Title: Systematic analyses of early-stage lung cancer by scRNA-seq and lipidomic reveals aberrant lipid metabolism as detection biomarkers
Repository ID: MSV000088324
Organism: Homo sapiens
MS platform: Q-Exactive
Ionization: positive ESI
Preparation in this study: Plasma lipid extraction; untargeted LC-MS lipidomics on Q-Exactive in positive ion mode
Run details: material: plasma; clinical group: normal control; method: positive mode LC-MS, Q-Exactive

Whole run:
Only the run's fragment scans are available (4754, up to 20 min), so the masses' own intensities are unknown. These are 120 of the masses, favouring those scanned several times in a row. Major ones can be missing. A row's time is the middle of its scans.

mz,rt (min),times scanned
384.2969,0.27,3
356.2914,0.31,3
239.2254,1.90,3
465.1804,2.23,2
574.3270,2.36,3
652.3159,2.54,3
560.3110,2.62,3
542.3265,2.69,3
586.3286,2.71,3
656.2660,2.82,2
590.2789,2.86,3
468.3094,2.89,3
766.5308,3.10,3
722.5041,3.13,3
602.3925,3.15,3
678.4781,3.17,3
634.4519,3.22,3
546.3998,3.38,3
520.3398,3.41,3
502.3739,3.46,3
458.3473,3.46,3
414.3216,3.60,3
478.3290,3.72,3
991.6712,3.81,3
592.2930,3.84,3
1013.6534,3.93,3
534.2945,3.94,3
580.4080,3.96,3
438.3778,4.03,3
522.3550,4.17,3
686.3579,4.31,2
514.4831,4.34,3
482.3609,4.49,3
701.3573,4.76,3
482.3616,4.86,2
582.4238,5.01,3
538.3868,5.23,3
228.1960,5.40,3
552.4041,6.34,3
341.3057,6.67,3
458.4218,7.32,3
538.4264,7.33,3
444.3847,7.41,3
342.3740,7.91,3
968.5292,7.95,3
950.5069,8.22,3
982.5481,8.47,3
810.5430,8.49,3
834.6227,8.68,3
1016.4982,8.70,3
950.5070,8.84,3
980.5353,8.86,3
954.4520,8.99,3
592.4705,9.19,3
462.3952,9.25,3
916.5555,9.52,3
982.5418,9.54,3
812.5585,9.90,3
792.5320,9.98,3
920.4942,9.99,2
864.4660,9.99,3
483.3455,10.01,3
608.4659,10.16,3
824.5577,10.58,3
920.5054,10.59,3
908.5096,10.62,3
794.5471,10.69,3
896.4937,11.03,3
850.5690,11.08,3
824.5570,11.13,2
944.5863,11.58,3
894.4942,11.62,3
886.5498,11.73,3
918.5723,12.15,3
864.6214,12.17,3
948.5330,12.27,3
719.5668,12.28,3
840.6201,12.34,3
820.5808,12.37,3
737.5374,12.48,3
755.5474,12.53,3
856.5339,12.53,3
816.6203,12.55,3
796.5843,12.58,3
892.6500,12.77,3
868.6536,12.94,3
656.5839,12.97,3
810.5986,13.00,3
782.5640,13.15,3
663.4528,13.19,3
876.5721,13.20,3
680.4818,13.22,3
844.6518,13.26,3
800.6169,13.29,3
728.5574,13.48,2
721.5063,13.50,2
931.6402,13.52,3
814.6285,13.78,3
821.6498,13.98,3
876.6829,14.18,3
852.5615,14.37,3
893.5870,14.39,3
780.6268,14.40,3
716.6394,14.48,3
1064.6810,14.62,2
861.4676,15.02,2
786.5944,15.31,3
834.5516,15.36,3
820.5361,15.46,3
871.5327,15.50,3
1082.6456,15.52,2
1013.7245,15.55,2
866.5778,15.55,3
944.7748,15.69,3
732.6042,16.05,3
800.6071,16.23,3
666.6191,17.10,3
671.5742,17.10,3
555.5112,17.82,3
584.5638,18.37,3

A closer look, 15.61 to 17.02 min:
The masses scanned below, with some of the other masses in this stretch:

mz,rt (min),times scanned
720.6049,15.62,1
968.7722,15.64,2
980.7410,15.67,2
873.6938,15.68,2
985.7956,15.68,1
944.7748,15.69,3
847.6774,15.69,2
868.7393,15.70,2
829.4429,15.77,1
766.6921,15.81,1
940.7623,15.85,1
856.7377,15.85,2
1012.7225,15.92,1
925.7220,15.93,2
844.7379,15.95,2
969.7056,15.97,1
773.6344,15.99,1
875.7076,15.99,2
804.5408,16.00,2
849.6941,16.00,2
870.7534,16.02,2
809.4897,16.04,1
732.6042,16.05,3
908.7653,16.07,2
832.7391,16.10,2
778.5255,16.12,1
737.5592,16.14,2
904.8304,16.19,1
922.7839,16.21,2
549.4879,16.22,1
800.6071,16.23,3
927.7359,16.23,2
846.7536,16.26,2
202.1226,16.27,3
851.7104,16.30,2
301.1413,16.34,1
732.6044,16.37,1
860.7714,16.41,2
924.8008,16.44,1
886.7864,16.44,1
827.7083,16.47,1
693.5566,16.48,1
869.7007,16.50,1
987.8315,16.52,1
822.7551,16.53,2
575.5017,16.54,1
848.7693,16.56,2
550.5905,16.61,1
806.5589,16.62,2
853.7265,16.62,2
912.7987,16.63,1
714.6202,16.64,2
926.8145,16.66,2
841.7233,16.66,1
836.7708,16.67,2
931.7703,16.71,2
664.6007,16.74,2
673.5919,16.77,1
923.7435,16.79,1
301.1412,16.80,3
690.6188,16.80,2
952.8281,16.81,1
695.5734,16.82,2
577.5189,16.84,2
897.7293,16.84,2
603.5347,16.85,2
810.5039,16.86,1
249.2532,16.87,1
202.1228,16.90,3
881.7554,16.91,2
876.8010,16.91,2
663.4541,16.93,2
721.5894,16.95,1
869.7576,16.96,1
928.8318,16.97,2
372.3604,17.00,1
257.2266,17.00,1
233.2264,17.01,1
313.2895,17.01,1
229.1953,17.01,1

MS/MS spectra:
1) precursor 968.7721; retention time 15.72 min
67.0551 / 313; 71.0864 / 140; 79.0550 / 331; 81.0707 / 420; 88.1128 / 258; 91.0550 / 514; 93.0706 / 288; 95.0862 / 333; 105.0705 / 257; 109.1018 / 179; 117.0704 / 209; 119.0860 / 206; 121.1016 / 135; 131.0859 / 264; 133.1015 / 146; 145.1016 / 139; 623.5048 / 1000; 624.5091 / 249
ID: Ion formula C63H102NO6+; adduct and structure open. This scan alone may not settle the call.

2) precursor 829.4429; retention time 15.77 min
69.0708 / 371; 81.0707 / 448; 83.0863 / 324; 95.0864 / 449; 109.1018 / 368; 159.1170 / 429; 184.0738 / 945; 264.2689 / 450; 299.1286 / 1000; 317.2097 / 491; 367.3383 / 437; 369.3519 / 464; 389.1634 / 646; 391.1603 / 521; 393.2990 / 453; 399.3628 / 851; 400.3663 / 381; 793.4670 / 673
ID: Neutral losses: HCl to 793.4670. Small ions: 109.1018 C8H13+, 95.0864 C7H11+, 83.0863 C6H11+, 81.0707 C6H9+, 69.0708 C5H9+. No confident formula. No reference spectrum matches.

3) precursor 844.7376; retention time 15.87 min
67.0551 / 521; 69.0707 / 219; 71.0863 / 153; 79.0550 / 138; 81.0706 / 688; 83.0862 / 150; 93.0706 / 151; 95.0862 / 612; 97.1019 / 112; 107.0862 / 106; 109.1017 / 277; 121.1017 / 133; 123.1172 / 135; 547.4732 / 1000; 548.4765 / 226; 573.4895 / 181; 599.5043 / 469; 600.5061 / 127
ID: Assigned product ions: 547.4732 C35H63O4+, 95.0862 C7H11+, 81.0706 C6H9+, 67.0551 C5H7+. Level 3: TG 50:4 | C53H94O6 | [M+NH4]+.

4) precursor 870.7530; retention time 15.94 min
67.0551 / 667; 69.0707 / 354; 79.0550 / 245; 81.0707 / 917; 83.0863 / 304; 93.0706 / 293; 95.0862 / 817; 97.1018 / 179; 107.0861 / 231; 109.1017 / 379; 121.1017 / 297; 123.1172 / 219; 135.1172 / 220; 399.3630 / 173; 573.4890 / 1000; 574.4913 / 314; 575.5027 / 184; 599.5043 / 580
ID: Assigned ions: 573.4890 C37H65O4+, 95.0862 C7H11+, 81.0707 C6H9+, 67.0551 C5H7+. [M+NH4]+ of TG 52:5, C55H96O6 (rule-based lipid annotation). Sum composition; the individual chains are not resolved.

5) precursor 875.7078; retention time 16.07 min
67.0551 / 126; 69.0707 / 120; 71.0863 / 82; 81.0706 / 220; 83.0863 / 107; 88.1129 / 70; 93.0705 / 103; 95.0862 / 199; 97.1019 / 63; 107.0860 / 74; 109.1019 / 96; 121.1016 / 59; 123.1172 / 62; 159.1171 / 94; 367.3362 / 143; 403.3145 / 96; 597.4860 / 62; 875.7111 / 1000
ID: Comes out with scan 4, and the two masses fit one molecule, C55H96O6, as [M+NH4]+ there and [M+Na]+ here. The ion is then C55H96NaO6+.

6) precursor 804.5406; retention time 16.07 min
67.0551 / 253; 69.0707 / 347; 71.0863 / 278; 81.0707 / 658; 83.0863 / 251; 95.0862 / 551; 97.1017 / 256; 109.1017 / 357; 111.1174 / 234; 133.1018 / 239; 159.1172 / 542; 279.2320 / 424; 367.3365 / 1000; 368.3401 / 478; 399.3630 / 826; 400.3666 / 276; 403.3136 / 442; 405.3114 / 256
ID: Small ions: 109.1017 C8H13+, 95.0862 C7H11+, 81.0707 C6H9+, 71.0863 C5H11+, 69.0707 C5H9+. No confident formula. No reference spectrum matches.

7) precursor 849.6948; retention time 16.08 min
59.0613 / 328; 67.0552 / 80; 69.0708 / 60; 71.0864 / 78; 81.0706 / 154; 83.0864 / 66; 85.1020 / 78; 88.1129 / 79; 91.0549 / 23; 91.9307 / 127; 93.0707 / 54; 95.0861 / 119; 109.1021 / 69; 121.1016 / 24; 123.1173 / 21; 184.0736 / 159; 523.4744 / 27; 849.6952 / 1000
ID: This mass peaks at the same time as that of scan 3, and the two masses fit one molecule, C53H94O6, as [M+NH4]+ there and [M+Na]+ here. Without that clue: Small ions: 95.0861 C7H11+, 88.1129 C5H14N+, 81.0706 C6H9+, 67.0552 C5H7+, 59.0613 C2H7N2+. No confident formula. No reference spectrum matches.

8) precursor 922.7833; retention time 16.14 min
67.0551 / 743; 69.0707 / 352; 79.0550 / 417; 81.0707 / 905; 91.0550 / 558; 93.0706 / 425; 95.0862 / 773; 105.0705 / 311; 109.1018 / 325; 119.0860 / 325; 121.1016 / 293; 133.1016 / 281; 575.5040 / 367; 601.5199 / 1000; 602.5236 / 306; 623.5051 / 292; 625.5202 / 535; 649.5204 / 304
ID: [M+NH4]+ of TG 56:7, C59H100O6 (rule-based lipid annotation).

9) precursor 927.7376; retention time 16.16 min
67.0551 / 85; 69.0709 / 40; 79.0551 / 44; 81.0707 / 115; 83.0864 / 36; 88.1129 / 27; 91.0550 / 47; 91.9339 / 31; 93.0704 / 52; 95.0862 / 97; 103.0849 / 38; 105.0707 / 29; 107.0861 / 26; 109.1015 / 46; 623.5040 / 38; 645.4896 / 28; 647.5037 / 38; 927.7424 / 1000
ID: Comes out with scan 8, and the two masses fit one molecule, C59H100O6, as [M+NH4]+ there and [M+Na]+ here. So this ion is probably C59H100NaO6+.

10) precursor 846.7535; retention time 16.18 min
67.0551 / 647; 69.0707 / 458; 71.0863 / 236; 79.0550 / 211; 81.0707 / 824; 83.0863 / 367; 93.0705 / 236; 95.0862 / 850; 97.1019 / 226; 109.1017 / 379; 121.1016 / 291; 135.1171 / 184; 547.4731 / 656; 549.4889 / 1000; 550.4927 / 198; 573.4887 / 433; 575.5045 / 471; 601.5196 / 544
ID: Assigned product ions: 549.4889 C35H65O4+, 95.0862 C7H11+. triacylglycerol; TG 50:3; C53H96O6; [M+NH4]+.

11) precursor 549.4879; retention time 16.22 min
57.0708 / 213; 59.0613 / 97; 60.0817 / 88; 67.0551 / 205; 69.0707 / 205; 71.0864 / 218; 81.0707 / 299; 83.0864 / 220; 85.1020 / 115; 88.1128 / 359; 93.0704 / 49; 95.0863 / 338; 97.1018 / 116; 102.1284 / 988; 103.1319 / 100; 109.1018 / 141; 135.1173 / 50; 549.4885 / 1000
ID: Ion formula C35H65O4+; adduct and structure open. Class: Glycerolipids.

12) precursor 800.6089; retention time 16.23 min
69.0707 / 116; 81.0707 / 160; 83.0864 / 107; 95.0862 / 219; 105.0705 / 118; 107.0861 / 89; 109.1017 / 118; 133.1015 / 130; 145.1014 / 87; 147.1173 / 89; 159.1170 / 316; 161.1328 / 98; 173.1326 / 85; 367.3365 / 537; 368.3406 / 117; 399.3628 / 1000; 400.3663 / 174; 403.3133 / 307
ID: Small ions: 109.1017 C8H13+, 105.0705 C8H9+, 95.0862 C7H11+, 81.0707 C6H9+, 69.0707 C5H9+. No confident formula. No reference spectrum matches.

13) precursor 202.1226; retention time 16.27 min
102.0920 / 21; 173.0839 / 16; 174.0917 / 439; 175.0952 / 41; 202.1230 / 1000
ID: Neutral losses: C2H4 to 174.0917. Tentatively 6-ethoxy-2,4-dimethylquinoline, CCOc1ccc2nc(C)cc(C)c2c1 (C13H15NO, [M+H]+).
Chance of each structure for C13H15NO [M+H]+:
- 66% 6-ethoxy-2,4-dimethylquinoline, CCOc1ccc2nc(C)cc(C)c2c1
- 34% not listed

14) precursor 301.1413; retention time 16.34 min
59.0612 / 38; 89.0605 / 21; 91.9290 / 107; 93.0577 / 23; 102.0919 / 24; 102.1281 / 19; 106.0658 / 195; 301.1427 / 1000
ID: Small ions: 106.0658 C7H8N+, 102.1281 C6H16N+, 89.0605 C4H9O2+, 59.0612 C2H7N2+. No confident formula. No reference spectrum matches.

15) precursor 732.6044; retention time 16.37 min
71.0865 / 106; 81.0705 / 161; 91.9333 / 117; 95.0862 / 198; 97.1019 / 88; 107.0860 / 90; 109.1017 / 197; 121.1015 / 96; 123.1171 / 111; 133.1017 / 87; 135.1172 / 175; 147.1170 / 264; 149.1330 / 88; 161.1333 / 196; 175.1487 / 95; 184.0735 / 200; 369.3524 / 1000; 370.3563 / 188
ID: Small ions: 161.1333 C12H17+, 123.1171 C9H15+, 109.1017 C8H13+, 95.0862 C7H11+, 81.0705 C6H9+. Candidate ion formulas, none certain: C41H82NO9+, score 0.14. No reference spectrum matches.

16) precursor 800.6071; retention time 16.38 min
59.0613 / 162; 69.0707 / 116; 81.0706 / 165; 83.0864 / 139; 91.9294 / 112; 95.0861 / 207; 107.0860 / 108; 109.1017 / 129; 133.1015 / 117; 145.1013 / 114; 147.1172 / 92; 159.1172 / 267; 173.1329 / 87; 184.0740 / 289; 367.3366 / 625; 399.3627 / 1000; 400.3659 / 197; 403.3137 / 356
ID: Small ions: 109.1017 C8H13+, 95.0861 C7H11+, 83.0864 C6H11+, 81.0706 C6H9+, 59.0613 C2H7N2+. No confident formula. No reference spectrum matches.

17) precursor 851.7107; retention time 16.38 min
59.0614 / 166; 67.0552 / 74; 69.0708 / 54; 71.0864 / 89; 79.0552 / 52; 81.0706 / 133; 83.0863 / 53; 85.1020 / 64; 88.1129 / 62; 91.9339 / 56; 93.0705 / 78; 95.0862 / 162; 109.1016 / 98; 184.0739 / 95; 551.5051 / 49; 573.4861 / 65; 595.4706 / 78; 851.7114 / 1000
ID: Comes out with scan 10, and the two masses fit one molecule, C53H96O6, as [M+NH4]+ there and [M+Na]+ here. Without that clue: Small ions: 109.1016 C8H13+, 95.0862 C7H11+, 81.0706 C6H9+, 71.0864 C5H11+, 59.0614 C2H7N2+. No confident formula. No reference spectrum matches.

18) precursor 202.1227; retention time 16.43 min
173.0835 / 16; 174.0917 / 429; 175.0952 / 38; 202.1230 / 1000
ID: Neutral losses: C2H4 to 174.0917. Tentatively 6-ethoxy-2,4-dimethylquinoline, CCOc1ccc2nc(C)cc(C)c2c1 (C13H15NO, [M+H]+).
Chance of each structure for C13H15NO [M+H]+:
- 66% 6-ethoxy-2,4-dimethylquinoline, CCOc1ccc2nc(C)cc(C)c2c1
- 34% not listed

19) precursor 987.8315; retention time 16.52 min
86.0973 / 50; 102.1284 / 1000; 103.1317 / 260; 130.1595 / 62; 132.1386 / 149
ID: Best ion formula, uncertain: C63H112NaO6+. This ion alone may not settle the call. Much of the strong signal is not assigned to this ion.

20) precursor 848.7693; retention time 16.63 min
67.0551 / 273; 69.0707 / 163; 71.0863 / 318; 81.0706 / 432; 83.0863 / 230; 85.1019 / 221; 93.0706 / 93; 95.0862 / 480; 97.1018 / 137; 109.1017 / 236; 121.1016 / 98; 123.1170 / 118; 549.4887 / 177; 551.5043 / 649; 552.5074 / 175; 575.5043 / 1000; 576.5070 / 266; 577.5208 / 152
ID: triacylglycerol; TG 50:2; C53H98O6; [M+NH4]+. Only the total of carbons and double bonds is known.

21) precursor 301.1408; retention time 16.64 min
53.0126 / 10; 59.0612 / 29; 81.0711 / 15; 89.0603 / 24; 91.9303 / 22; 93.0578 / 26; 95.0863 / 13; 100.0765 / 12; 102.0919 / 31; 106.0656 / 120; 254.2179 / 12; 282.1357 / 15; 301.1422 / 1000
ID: Best ion formula, uncertain: C16H22NaO4+. This scan alone may not settle the call.

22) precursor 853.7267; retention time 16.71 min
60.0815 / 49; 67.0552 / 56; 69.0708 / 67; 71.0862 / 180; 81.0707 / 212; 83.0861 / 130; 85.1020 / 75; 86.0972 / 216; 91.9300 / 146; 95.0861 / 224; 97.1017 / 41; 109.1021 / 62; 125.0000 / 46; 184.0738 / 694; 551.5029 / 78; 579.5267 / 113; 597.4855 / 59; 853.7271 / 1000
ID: Comes out with scan 20, and together they fit one molecule, C53H98O6, as [M+NH4]+ there and [M+Na]+ here. Going by this scan only: Small ions: 95.0861 C7H11+, 86.0972 C5H12N+, 83.0861 C6H11+, 81.0707 C6H9+, 71.0862 C5H11+. No confident formula. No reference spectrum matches.

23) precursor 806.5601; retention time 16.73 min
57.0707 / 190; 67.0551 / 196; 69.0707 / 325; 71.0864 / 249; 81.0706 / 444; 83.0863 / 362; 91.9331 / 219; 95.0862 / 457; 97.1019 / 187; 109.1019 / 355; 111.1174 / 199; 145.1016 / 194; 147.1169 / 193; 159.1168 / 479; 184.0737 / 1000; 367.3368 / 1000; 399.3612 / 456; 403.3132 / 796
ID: Small ions: 109.1019 C8H13+, 95.0862 C7H11+, 83.0863 C6H11+, 81.0706 C6H9+, 69.0707 C5H9+. No confident formula. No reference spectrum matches.

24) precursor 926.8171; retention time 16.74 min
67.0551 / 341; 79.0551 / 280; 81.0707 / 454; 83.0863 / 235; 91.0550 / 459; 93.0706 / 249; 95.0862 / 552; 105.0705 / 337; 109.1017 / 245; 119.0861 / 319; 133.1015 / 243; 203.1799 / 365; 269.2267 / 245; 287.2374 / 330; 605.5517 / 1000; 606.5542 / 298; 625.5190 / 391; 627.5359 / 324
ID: Peaks explained: 605.5517 C39H73O4+, 95.0862 C7H11+. Lipid: TG 56:5 (C59H104O6, [M+NH4]+).

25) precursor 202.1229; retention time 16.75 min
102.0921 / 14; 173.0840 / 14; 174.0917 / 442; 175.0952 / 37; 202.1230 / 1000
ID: Neutral losses: C2H4 to 174.0917. Tentatively 6-ethoxy-2,4-dimethylquinoline, CCOc1ccc2nc(C)cc(C)c2c1 (C13H15NO, [M+H]+).
Chance of each structure for C13H15NO [M+H]+:
- 66% 6-ethoxy-2,4-dimethylquinoline, CCOc1ccc2nc(C)cc(C)c2c1
- 34% not listed

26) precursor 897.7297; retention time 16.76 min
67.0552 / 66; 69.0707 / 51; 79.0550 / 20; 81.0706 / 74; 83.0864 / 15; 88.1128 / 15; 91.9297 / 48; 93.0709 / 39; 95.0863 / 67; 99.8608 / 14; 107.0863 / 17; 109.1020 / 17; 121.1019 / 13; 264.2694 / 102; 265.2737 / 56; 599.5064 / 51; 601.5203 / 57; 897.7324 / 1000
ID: Ion formula C55H102KO6+; adduct and structure open. Class: Glycerolipids. This ion alone may not settle the call.

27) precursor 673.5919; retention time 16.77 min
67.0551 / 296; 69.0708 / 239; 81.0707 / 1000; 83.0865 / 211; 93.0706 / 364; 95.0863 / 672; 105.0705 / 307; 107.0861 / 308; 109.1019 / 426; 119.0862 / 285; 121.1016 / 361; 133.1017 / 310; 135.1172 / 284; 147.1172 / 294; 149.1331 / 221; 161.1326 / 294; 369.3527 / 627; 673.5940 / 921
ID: Fragment formulas: 369.3527 C27H45+, 109.1019 C8H13+, 95.0863 C7H11+, 81.0707 C6H9+. Probably CE 20:4, C47H76O2, as [M+H]+.

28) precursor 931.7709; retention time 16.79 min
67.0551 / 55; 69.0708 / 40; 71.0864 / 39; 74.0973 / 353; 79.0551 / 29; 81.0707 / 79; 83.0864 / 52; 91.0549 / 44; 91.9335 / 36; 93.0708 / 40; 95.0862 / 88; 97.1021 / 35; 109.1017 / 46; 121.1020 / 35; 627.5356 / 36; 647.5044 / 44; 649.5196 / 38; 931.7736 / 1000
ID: Comes out with scan 24, and together they fit one molecule, C59H104O6, as [M+NH4]+ there and [M+Na]+ here. The ion is then C59H104NaO6+.

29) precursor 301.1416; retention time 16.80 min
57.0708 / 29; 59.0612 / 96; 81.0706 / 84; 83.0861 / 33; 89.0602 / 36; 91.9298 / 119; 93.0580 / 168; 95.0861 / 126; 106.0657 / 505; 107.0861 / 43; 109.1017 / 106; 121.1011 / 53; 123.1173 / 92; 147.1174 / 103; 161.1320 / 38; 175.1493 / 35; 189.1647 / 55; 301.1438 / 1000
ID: Best ion formula, uncertain: C16H22NaO4+. This scan alone may not settle the call.

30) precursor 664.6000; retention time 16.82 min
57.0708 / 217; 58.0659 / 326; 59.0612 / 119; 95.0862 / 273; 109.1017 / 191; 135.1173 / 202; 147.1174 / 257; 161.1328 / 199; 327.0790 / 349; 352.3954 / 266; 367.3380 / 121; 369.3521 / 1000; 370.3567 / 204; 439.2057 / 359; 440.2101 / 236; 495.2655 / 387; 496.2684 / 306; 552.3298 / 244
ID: Best ion formula, uncertain: C45H78NO2+.

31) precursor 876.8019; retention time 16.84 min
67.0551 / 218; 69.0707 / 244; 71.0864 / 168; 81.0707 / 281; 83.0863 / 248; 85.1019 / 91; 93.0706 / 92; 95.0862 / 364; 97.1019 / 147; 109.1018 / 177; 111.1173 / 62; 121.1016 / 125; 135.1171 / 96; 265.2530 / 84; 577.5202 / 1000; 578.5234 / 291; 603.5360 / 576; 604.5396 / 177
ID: [M+NH4]+ of TG 52:2, C55H102O6 (rule-based lipid annotation).

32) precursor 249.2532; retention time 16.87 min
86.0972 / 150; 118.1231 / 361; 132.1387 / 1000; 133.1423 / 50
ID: Small ions: 132.1387 C7H18NO+, 118.1231 C6H16NO+. No confident formula. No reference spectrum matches.

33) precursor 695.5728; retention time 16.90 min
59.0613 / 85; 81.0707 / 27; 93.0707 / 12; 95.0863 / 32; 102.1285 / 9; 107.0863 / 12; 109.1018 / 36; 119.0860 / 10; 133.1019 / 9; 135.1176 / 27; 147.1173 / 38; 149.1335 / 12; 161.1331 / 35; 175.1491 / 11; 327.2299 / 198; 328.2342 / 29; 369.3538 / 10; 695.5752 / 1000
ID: Elutes with scan 27, and together they fit one molecule, C47H76O2, as [M+H]+ there and [M+Na]+ here. A weak lead: CE 20:4, C47H76O2, [M+Na]+.

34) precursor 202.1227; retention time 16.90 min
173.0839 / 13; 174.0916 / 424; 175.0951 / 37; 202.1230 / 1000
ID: Neutral losses: C2H4 to 174.0916. Tentatively 6-ethoxy-2,4-dimethylquinoline, CCOc1ccc2nc(C)cc(C)c2c1 (C13H15NO, [M+H]+).
Chance of each structure for C13H15NO [M+H]+:
- 66% 6-ethoxy-2,4-dimethylquinoline, CCOc1ccc2nc(C)cc(C)c2c1
- 34% not listed

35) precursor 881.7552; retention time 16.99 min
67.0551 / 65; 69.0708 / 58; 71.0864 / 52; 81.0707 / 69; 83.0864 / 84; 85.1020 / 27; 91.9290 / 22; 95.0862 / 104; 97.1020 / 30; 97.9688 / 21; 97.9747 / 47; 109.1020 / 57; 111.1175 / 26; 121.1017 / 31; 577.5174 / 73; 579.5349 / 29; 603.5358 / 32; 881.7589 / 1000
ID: Appears at about the same time as scan 31, and the two masses fit one molecule, C55H102O6, as [M+NH4]+ there and [M+Na]+ here. So this ion is probably C55H102NaO6+.

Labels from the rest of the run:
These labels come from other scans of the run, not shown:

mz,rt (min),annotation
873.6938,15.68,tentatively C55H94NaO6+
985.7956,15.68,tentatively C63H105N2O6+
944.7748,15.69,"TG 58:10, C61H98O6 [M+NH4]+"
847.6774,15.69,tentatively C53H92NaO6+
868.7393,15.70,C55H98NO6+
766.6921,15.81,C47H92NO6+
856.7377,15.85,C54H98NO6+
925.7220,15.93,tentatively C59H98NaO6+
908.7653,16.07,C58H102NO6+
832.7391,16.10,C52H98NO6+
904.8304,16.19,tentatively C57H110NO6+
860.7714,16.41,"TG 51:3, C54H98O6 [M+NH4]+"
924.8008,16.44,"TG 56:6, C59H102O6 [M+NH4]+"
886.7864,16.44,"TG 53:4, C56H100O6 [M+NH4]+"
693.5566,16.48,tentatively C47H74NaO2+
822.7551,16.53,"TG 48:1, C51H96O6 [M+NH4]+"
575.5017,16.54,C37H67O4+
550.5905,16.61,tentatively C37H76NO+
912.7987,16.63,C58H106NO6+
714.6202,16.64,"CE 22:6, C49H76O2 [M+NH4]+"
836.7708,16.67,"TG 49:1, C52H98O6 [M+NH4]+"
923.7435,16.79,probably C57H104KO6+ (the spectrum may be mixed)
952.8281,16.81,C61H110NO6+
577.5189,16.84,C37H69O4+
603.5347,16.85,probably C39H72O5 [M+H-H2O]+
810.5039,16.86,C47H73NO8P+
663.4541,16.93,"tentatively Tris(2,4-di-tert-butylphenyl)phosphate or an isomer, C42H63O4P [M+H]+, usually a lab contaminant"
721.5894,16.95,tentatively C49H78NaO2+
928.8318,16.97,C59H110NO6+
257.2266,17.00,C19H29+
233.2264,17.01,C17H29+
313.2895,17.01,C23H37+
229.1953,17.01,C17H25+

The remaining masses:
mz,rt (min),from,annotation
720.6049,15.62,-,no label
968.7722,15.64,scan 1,probably C63H102NO6+
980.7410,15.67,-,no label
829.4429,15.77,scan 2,no label
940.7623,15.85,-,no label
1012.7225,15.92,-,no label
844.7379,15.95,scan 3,"TG 50:4, C53H94O6 [M+NH4]+"
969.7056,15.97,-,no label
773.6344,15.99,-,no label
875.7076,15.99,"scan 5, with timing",probably [M+Na]+ of the molecule that gives 870.7534 (TG 52:5)
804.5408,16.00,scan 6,no label
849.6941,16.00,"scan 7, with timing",probably [M+Na]+ of the molecule that gives 844.7379 (TG 50:4)
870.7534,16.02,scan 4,"TG 52:5, C55H96O6 [M+NH4]+"
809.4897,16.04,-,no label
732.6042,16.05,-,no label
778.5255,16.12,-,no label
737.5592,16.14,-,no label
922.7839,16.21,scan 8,"TG 56:7, C59H100O6 [M+NH4]+"
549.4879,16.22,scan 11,C35H65O4+
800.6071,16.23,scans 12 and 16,no label
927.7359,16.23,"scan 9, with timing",probably [M+Na]+ of the molecule that gives 922.7839 (TG 56:7)
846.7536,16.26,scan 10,"TG 50:3, C53H96O6 [M+NH4]+"
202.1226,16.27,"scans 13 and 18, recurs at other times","tentatively 6-ethoxy-2,4-dimethylquinoline, C13H15NO [M+H]+ (perhaps background, or a peak's tail)"
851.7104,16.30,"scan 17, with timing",probably [M+Na]+ of the molecule that gives 846.7536 (TG 50:3)
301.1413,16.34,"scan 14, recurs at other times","no label (perhaps background, or a peak's tail)"
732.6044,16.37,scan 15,no label
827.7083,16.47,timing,probably [M+Na]+ of the molecule that gives 822.7551 (TG 48:1)
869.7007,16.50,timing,probably [M+K]+ of the molecule that gives 848.7693 (TG 50:2)
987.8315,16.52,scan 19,tentatively C63H112NaO6+ (the spectrum may be mixed)
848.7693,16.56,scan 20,"TG 50:2, C53H98O6 [M+NH4]+"
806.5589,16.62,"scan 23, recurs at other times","no label (perhaps background, or a peak's tail)"
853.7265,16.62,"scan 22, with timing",probably [M+Na]+ of the molecule that gives 848.7693 (TG 50:2)
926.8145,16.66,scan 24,"TG 56:5, C59H104O6 [M+NH4]+"
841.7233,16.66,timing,probably [M+Na]+ of the molecule that gives 836.7708 (TG 49:1)
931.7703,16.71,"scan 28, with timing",probably [M+Na]+ of the molecule that gives 926.8145 (TG 56:5)
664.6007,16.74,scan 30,tentatively C45H78NO2+
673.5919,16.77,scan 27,"likely CE 20:4, C47H76O2 [M+H]+"
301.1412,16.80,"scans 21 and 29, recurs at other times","tentatively C16H22NaO4+ (perhaps background, or a peak's tail)"
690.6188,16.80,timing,probably [M+NH4]+ of the molecule that gives 673.5919 (likely CE 20:4)
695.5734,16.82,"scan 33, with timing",probably [M+Na]+ of the molecule that gives 673.5919 (likely CE 20:4)
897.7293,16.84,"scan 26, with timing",probably [M+K]+ of the molecule that gives 876.8010 (TG 52:2)
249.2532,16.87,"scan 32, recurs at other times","no label (perhaps background, or a peak's tail)"
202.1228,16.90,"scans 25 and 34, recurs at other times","tentatively 6-ethoxy-2,4-dimethylquinoline, C13H15NO [M+H]+ (perhaps background, or a peak's tail)"
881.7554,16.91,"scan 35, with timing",probably [M+Na]+ of the molecule that gives 876.8010 (TG 52:2)
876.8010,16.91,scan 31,"TG 52:2, C55H102O6 [M+NH4]+"
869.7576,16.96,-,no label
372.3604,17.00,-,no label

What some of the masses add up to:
- At 15.95 min, 2 masses probably come from one molecule, TG 50:4 (C53H94O6): 844.7379 [M+NH4]+ and 849.6941 [M+Na]+.
- At 16.02 min, 2 masses probably come from one molecule, TG 52:5 (C55H96O6): 870.7534 [M+NH4]+ and 875.7076 [M+Na]+.
- At 16.21 min, 2 masses probably come from one molecule, TG 56:7 (C59H100O6): 922.7839 [M+NH4]+ and 927.7359 [M+Na]+.
- At 16.26 min, 2 masses probably come from one molecule, TG 50:3 (C53H96O6): 846.7536 [M+NH4]+ and 851.7104 [M+Na]+.
- At 16.53 min, 2 masses probably come from one molecule, TG 48:1 (C51H96O6): 822.7551 [M+NH4]+ and 827.7083 [M+Na]+.
- At 16.56 min, 3 masses probably come from one molecule, TG 50:2 (C53H98O6): 848.7693 [M+NH4]+, 853.7265 [M+Na]+ and 869.7007 [M+K]+.
- At 16.66 min, 2 masses probably come from one molecule, TG 56:5 (C59H104O6): 926.8145 [M+NH4]+ and 931.7703 [M+Na]+.
- At 16.67 min, 2 masses probably come from one molecule, TG 49:1 (C52H98O6): 836.7708 [M+NH4]+ and 841.7233 [M+Na]+.
- At 16.77 min, 3 masses probably come from one molecule, likely CE 20:4 (C47H76O2): 673.5919 [M+H]+, 695.5734 [M+Na]+ and 690.6188 [M+NH4]+.
- At 16.91 min, 3 masses probably come from one molecule, TG 52:2 (C55H102O6): 876.8010 [M+NH4]+, 881.7554 [M+Na]+ and 897.7293 [M+K]+.